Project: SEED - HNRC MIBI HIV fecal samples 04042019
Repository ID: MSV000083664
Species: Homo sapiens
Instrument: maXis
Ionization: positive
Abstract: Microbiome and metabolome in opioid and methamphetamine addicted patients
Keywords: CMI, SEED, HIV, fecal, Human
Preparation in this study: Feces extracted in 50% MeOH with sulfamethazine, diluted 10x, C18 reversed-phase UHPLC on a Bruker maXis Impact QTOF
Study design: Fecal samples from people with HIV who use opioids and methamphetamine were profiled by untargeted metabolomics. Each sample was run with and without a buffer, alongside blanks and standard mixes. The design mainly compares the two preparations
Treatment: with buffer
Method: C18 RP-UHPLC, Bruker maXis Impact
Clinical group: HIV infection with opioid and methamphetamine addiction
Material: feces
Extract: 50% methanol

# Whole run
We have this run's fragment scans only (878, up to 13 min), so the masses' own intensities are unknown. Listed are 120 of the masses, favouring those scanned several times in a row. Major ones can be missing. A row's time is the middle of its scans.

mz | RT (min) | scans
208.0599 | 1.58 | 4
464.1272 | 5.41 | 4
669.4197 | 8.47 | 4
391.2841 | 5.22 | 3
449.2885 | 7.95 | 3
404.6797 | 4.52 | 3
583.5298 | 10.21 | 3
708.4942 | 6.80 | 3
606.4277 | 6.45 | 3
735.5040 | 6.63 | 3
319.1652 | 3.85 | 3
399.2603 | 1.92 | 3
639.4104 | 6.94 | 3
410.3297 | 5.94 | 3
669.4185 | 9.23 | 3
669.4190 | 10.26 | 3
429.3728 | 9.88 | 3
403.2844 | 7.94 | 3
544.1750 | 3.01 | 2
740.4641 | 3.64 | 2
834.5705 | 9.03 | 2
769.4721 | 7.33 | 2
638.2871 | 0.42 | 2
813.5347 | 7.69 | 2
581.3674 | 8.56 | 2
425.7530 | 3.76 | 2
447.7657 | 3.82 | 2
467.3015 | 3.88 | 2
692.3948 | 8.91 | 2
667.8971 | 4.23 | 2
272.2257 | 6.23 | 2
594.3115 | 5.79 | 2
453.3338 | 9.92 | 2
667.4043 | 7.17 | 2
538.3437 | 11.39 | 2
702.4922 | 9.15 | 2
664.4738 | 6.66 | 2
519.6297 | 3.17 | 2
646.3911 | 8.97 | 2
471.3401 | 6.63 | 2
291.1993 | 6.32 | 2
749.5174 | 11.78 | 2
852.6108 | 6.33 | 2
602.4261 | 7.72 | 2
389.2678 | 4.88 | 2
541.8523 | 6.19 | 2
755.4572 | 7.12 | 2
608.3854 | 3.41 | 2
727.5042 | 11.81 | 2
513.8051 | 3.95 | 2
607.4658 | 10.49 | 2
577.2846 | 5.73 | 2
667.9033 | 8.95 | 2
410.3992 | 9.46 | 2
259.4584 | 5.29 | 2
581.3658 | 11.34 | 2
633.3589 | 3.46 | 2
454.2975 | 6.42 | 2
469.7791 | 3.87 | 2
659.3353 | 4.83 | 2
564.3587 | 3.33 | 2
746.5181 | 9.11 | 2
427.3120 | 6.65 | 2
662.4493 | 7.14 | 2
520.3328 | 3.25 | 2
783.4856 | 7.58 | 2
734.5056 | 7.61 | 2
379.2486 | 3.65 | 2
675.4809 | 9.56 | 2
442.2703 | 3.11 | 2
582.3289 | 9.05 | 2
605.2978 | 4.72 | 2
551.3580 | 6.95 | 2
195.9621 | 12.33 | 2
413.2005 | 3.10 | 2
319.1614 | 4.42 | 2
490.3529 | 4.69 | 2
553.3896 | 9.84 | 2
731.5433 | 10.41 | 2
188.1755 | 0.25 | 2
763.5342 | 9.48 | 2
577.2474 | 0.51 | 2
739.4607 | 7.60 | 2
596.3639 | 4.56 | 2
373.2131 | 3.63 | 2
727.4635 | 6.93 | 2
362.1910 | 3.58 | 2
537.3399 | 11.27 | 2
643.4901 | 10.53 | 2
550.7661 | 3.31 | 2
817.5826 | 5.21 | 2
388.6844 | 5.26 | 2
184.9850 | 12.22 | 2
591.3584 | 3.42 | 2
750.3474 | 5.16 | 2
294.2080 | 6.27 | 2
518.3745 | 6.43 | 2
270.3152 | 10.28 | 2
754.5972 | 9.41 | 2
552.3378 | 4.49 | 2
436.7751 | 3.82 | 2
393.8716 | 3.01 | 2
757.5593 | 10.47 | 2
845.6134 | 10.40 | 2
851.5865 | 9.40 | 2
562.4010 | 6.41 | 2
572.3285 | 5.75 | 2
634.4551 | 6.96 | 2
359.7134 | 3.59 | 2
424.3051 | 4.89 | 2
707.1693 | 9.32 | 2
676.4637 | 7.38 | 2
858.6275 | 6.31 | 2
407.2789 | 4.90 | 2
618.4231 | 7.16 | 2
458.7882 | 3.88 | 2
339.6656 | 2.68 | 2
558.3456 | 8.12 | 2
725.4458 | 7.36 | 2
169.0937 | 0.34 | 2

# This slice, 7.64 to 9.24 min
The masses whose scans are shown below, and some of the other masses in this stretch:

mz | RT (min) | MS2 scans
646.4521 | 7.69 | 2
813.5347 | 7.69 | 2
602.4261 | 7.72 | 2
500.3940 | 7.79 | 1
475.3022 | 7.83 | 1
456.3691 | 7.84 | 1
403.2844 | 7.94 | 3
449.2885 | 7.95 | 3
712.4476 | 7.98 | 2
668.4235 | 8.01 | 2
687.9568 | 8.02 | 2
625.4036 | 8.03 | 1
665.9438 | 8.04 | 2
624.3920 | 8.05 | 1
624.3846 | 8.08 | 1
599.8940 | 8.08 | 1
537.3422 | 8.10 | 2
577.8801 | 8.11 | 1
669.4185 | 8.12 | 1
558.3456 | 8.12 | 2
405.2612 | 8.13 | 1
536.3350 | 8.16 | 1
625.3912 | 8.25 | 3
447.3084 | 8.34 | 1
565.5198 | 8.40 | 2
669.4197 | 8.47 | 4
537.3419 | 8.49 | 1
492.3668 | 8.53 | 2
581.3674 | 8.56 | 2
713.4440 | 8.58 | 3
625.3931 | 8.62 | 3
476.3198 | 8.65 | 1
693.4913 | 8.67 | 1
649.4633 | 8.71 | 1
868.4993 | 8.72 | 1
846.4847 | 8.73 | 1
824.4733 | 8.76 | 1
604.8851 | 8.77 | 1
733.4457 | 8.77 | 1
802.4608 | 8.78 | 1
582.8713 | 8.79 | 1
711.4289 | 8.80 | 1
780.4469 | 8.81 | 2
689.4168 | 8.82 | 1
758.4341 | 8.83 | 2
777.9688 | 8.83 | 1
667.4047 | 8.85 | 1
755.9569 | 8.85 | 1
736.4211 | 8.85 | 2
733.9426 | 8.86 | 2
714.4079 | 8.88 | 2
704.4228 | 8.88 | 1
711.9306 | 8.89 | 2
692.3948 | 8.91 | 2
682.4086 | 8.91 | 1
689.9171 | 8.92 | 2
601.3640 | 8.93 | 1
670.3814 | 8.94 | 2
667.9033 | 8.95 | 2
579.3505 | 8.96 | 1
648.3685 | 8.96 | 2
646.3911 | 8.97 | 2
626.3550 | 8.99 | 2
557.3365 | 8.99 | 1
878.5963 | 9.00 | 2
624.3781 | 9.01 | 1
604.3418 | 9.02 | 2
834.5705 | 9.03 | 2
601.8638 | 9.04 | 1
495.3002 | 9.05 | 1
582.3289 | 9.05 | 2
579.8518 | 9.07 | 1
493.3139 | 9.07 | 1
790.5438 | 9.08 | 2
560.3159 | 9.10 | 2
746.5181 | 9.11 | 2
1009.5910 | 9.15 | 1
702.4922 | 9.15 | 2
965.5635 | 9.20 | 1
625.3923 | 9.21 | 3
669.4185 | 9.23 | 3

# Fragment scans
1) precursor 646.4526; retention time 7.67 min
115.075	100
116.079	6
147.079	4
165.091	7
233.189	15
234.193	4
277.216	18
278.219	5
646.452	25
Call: Tentatively CCCCCCCCc1ccc(OCCOCCOCCOCCOCCOCCOCCOCCOC(=O)CCC)cc1 (C34H60O10, [M+NH4]+). Likely class: Benzene and substituted derivatives.
Chance of each structure: CCCCCCCCc1ccc(OCCOCCOCCOCCOCCOCCOCCOCCOC(=O)CCC)cc1 as [M+NH4]+ 0.69; CCCCCCCCc1ccc(OCCOCCOCCOCCOCCOCCOCCOCCOCCOCCN)cc1 as [M+H]+ 0.05; C=COCCOCCOCCOCCOCCOCCOCCOCCOCCOc1ccc(CCCCCCCC)cc1 as [M+NH4]+ 0.05; something else 0.21
Assigned peaks: 115.075: C6H11O2+; 147.079: C10H11O+; 165.091: C10H13O2+; 233.189: C16H25O+; 277.216: C18H29O2+; 646.452: precursor

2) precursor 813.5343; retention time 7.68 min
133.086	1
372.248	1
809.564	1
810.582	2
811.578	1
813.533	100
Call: The ion is C42H78NaO13+. Another ion of the same compound would help confirm this.

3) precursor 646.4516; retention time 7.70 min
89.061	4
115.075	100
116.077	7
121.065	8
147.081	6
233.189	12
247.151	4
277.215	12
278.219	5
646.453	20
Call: Tentatively CCCCCCCCc1ccc(OCCOCCOCCOCCOCCOCCOCCOCCOC(=O)CCC)cc1 (C34H60O10, [M+NH4]+). Likely class: Benzene and substituted derivatives.
Chance of each structure: CCCCCCCCc1ccc(OCCOCCOCCOCCOCCOCCOCCOCCOC(=O)CCC)cc1 as [M+NH4]+ 0.69; CCCCCCCCc1ccc(OCCOCCOCCOCCOCCOCCOCCOCCOCCOCCN)cc1 as [M+H]+ 0.05; C=COCCOCCOCCOCCOCCOCCOCCOCCOCCOc1ccc(CCCCCCCC)cc1 as [M+NH4]+ 0.05; something else 0.21
Assigned peaks: 115.075: C6H11O2+; 121.065: C8H9O+; 147.081: C10H11O+; 233.189: C16H25O+; 277.215: C18H29O2+; 646.453: precursor

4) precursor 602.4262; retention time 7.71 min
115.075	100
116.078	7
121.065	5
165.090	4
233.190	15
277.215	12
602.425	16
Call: Tentatively CCCCCCCCc1ccc(OCCOCCOCCOCCOCCOCCOCCOC(=O)CCC)cc1 (C32H56O9, [M+NH4]+).
Chance of each structure for C32H56O9 [M+NH4]+: CCCCCCCCc1ccc(OCCOCCOCCOCCOCCOCCOCCOC(=O)CCC)cc1 0.60; C=COCCOCCOCCOCCOCCOCCOCCOCCOc1ccc(CCCCCCCC)cc1 0.04; something else 0.36
Assigned peaks: 115.075: C6H11O2+; 121.065: C8H9O+; 165.090: C10H13O2+; 233.190: C16H25O+; 277.215: C18H29O2+; 602.425: precursor

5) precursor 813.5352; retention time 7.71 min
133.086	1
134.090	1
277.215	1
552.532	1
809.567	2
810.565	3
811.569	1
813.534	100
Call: The ion is C42H78NaO13+. Another ion of the same compound would help confirm this.

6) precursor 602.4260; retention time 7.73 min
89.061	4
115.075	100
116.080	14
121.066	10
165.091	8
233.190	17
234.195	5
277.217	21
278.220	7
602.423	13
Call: Tentatively CCCCCCCCc1ccc(OCCOCCOCCOCCOCCOCCOCCOC(=O)CCC)cc1 (C32H56O9, [M+NH4]+).
Chance of each structure for C32H56O9 [M+NH4]+: CCCCCCCCc1ccc(OCCOCCOCCOCCOCCOCCOCCOC(=O)CCC)cc1 0.60; C=COCCOCCOCCOCCOCCOCCOCCOCCOc1ccc(CCCCCCCC)cc1 0.04; something else 0.36
Assigned peaks: 115.075: C6H11O2+; 121.066: C8H9O+; 165.091: C10H13O2+; 233.190: C16H25O+; 277.217: C18H29O2+; 602.423: precursor

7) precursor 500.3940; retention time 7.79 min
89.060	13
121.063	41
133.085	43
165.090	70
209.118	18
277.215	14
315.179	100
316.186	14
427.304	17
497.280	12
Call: C28H54NO6+; most likely C28H50O6 as [M+NH4]+. No structure assigned. Likely class: Benzene and substituted derivatives.
Chance of each structure for C28H50O6 [M+NH4]+: CC(C)(C)CC(C)(C)c1ccc(OCCOCCOCCOCCOCCOC(C)(C)C)cc1 (in silico) 0.19; something else 0.81
Assigned peaks: 121.063: C8H9O+; 165.090: C10H13O2+; 209.118: C12H17O3+; 315.179: C16H27O6+; 427.304: C24H43O6+

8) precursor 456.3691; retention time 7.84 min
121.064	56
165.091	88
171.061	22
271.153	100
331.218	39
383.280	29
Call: C26H50NO5+; most likely C26H46O5 as [M+NH4]+. No structure assigned.
Chance of each structure for C26H46O5 [M+NH4]+: 2-[2-[2-(2-dodecoxyethoxy)ethoxy]ethoxy]ethoxybenzene, CCCCCCCCCCCCOCCOCCOCCOCCOc1ccccc1 0.45; something else 0.55
Assigned peaks: 121.064: C8H9O+; 165.091: C10H13O2+; 271.153: C14H23O5+; 383.280: C22H39O5+

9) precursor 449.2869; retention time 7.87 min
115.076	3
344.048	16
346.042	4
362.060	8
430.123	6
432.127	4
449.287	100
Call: Tentative composition C24H42NaO6+. Another ion of the same compound would help confirm this.

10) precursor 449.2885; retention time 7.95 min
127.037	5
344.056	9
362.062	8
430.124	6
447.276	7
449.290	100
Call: Tentative composition C24H42NaO6+. Another ion of the same compound would help confirm this.

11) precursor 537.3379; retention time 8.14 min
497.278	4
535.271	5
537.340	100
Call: Likely siloxane background ion. A better scan would help confirm this.

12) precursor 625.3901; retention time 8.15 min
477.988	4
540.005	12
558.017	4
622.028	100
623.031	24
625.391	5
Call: Tentative composition C32H58NaO10+. Another ion of the same compound would help confirm this. Some main peaks are unassigned, so the spectrum may be mixed.

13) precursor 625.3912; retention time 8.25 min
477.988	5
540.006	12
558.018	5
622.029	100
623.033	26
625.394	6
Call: Tentative composition C32H58NaO10+. Another ion of the same compound would help confirm this. Some main peaks are unassigned, so the spectrum may be mixed.

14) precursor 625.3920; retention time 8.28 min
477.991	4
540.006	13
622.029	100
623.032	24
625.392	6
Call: The ion is C32H58NaO10+. Another ion of the same compound would help confirm this. Some main peaks are unassigned, so the spectrum may be mixed.

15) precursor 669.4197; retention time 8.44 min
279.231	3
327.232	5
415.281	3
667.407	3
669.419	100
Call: Tentative composition C34H62NaO11+. Another ion of the same compound would help confirm this.
Assigned peaks: 415.281: C24H40NaO4+; 669.419: precursor

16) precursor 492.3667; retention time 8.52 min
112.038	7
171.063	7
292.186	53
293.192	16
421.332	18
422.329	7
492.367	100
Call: C27H51NNaO5+; most likely C27H51NO5 as [M+Na]+. No structure assigned. Likely class: Carboxylic acids and derivatives.
Assigned peaks: 171.063: C6H12NaO4+; 292.186: C15H27NNaO3+; 421.332: C26H45O4+; 422.329: C25H44NO4+; 492.367: precursor

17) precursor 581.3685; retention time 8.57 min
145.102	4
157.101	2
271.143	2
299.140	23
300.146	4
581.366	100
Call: Fragments with one fitting formula: 157.101 C12H13+, 145.102 C11H13+. No formula scored well. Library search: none.

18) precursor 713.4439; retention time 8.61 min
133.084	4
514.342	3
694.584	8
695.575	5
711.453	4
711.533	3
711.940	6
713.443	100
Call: Tentative composition C36H66NaO12+. Another ion of the same compound would help confirm this.

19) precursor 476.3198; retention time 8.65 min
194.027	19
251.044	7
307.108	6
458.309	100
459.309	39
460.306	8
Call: Tentative composition C28H46NO3S+.
Assigned peaks: 194.027: C9H8NO2S+; 458.309: C28H44NO2S+

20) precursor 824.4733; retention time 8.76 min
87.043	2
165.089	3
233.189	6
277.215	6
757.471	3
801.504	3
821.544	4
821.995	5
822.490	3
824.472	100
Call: Fragments with one fitting formula: 87.043 C4H7O2+. No formula scored well. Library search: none.

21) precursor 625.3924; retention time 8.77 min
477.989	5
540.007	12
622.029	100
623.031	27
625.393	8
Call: The ion is C32H58NaO10+. Another ion of the same compound would help confirm this. Some main peaks are unassigned, so the spectrum may be mixed.

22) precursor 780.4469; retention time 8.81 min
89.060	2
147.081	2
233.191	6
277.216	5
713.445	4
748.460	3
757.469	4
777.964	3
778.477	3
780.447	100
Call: Fragments with one fitting formula: 89.060 C4H9O2+. Commonly read as 89.060 (polyethylene glycol unit), though other structures fit. No formula scored well. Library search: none.

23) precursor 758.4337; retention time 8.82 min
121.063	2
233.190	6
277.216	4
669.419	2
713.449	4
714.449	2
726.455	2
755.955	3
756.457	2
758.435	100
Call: No formula scored well. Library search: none.

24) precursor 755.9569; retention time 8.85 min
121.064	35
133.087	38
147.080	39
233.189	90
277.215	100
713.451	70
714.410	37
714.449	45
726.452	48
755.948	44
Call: No formula scored well. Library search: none.

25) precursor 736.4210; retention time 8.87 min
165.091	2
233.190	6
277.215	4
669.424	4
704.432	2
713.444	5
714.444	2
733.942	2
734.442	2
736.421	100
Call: No formula scored well. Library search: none.

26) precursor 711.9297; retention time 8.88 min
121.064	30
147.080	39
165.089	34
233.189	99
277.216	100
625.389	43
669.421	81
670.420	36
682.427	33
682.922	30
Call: No formula scored well. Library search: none.

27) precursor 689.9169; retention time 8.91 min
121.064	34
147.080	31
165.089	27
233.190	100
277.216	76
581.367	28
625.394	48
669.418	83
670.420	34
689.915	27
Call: No formula scored well. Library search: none.

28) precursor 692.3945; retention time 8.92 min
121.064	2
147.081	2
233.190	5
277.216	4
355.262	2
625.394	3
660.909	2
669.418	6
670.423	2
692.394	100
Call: No formula scored well. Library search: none.

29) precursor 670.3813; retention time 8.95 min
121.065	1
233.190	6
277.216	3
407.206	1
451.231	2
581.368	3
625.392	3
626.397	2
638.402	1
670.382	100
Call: Fragments with one fitting formula: 121.065 C8H9O+. No formula scored well. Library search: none.

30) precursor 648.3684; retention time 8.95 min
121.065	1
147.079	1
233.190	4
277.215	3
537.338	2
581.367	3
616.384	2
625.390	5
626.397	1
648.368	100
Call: Fragments with one fitting formula: 121.065 C8H9O+. No formula scored well. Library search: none.

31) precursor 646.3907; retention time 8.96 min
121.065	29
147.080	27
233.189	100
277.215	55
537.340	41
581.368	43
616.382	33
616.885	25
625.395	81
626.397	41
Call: Mass differences fit CH2O to 616.382. Fragments with one fitting formula: 121.065 C8H9O+. No formula scored well. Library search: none.

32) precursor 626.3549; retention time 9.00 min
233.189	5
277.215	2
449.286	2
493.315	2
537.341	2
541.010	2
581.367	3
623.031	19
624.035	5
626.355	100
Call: Tentative composition C32H52NO11+. A better scan would help confirm this.

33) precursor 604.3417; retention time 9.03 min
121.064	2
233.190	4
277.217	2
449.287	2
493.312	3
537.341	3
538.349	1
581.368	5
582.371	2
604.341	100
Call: No formula scored well. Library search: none.

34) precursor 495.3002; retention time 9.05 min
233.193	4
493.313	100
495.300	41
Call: Tentative composition C33H39N2O2+. A better scan would help confirm this. Some main peaks are unassigned, so the spectrum may be mixed.

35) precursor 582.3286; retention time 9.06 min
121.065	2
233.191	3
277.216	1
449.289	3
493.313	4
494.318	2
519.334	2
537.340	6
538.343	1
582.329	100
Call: Fragments with one fitting formula: 121.065 C8H9O+. No formula scored well. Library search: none.

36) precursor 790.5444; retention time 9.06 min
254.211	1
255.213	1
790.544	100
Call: Tentative composition C45H77NO8P+. A better scan would help confirm this.
Assigned peaks: 254.211: C15H28NO2+; 790.544: precursor

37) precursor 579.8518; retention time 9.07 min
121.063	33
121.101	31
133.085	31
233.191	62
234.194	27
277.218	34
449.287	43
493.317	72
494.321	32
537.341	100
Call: Fragments with one fitting formula: 121.101 C9H13+. No formula scored well. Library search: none.

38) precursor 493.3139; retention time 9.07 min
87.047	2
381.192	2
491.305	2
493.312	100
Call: Tentative composition C26H46NaO7+. Another ion of the same compound would help confirm this.

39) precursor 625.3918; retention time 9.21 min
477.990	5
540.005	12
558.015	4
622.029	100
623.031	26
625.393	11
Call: Tentative composition C32H58NaO10+. Another ion of the same compound would help confirm this. Some main peaks are unassigned, so the spectrum may be mixed.

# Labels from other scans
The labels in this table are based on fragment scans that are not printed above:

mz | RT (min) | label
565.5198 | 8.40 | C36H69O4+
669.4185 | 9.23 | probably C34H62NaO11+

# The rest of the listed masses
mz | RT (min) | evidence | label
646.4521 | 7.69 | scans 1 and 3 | tentatively CCCCCCCCc1ccc(OCCOCCOCCOCCOCCOCCOCCOCCOC(=O)CCC)cc1, C34H60O10 [M+NH4]+, usually a lab contaminant
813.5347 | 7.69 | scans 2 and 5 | probably C42H78NaO13+
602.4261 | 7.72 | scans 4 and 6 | tentatively CCCCCCCCc1ccc(OCCOCCOCCOCCOCCOCCOCCOC(=O)CCC)cc1, C32H56O9 [M+NH4]+, usually a lab contaminant
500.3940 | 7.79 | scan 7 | probably C28H50O6 [M+NH4]+
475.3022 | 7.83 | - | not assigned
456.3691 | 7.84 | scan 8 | probably C26H46O5 [M+NH4]+
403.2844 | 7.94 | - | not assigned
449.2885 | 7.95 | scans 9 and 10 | tentatively C24H42NaO6+
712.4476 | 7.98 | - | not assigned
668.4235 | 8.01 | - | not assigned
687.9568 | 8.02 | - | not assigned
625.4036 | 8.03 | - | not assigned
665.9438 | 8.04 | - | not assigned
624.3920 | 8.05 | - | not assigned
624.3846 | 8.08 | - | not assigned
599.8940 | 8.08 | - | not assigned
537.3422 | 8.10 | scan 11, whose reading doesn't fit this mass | not assigned
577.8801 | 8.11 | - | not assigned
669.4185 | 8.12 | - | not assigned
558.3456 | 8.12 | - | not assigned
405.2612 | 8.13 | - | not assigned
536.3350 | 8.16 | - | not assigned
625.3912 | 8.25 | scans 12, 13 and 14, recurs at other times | tentatively C32H58NaO10+ (the spectrum may be mixed) (perhaps background, or a peak's tail)
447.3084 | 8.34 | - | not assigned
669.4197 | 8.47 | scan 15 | tentatively C34H62NaO11+
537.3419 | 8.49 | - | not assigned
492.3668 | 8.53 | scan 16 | probably C27H51NO5 [M+Na]+
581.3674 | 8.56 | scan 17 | not assigned
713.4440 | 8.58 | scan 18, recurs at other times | tentatively C36H66NaO12+ (perhaps background, or a peak's tail)
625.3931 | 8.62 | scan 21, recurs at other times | probably C32H58NaO10+ (the spectrum may be mixed) (perhaps background, or a peak's tail)
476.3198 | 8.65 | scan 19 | tentatively C28H46NO3S+
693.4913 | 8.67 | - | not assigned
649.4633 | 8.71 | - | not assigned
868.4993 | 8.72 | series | likely an ethoxylated polymer, one of a series with steps of C2H4O
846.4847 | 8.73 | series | likely an ethoxylated polymer, one of a series with steps of C2H4O
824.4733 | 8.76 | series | likely an ethoxylated polymer, one of a series with steps of C2H4O
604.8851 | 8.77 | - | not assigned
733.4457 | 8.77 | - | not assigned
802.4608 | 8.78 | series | likely an ethoxylated polymer, one of a series with steps of C2H4O
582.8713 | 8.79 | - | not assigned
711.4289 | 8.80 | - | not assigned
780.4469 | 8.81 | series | likely an ethoxylated polymer, one of a series with steps of C2H4O
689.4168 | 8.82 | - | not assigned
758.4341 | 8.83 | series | likely an ethoxylated polymer, one of a series with steps of C2H4O
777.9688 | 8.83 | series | likely an ethoxylated polymer, one of a series with steps of C2H4O
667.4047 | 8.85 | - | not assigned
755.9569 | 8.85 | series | likely an ethoxylated polymer, one of a series with steps of C2H4O
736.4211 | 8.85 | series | likely an ethoxylated polymer, one of a series with steps of C2H4O
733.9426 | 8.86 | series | likely an ethoxylated polymer, one of a series with steps of C2H4O
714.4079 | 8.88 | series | likely an ethoxylated polymer, one of a series with steps of C2H4O
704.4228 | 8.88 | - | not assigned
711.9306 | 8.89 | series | likely an ethoxylated polymer, one of a series with steps of C2H4O
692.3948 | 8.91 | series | likely an ethoxylated polymer, one of a series with steps of C2H4O
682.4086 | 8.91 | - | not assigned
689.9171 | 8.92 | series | likely an ethoxylated polymer, one of a series with steps of C2H4O
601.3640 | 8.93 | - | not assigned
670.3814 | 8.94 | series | likely an ethoxylated polymer, one of a series with steps of C2H4O
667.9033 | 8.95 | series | likely an ethoxylated polymer, one of a series with steps of C2H4O
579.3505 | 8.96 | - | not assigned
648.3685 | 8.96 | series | likely an ethoxylated polymer, one of a series with steps of C2H4O
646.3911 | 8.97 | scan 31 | not assigned
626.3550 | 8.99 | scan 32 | tentatively C32H52NO11+, in a PEG-type series, so probably a contaminant
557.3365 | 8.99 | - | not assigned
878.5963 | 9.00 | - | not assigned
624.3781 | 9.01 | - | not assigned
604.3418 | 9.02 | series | likely an ethoxylated polymer, one of a series with steps of C2H4O
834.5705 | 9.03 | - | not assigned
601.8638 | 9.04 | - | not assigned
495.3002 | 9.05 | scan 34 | tentatively C33H39N2O2+ (the spectrum may be mixed)
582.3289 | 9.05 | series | likely an ethoxylated polymer, one of a series with steps of C2H4O
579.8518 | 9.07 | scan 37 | not assigned
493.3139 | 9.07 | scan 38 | tentatively C26H46NaO7+
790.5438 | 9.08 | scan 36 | tentatively C45H77NO8P+
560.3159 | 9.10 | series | likely an ethoxylated polymer, one of a series with steps of C2H4O
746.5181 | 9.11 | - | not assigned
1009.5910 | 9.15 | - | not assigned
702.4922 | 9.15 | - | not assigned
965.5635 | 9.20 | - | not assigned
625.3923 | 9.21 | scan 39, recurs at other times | tentatively C32H58NaO10+ (the spectrum may be mixed) (perhaps background, or a peak's tail)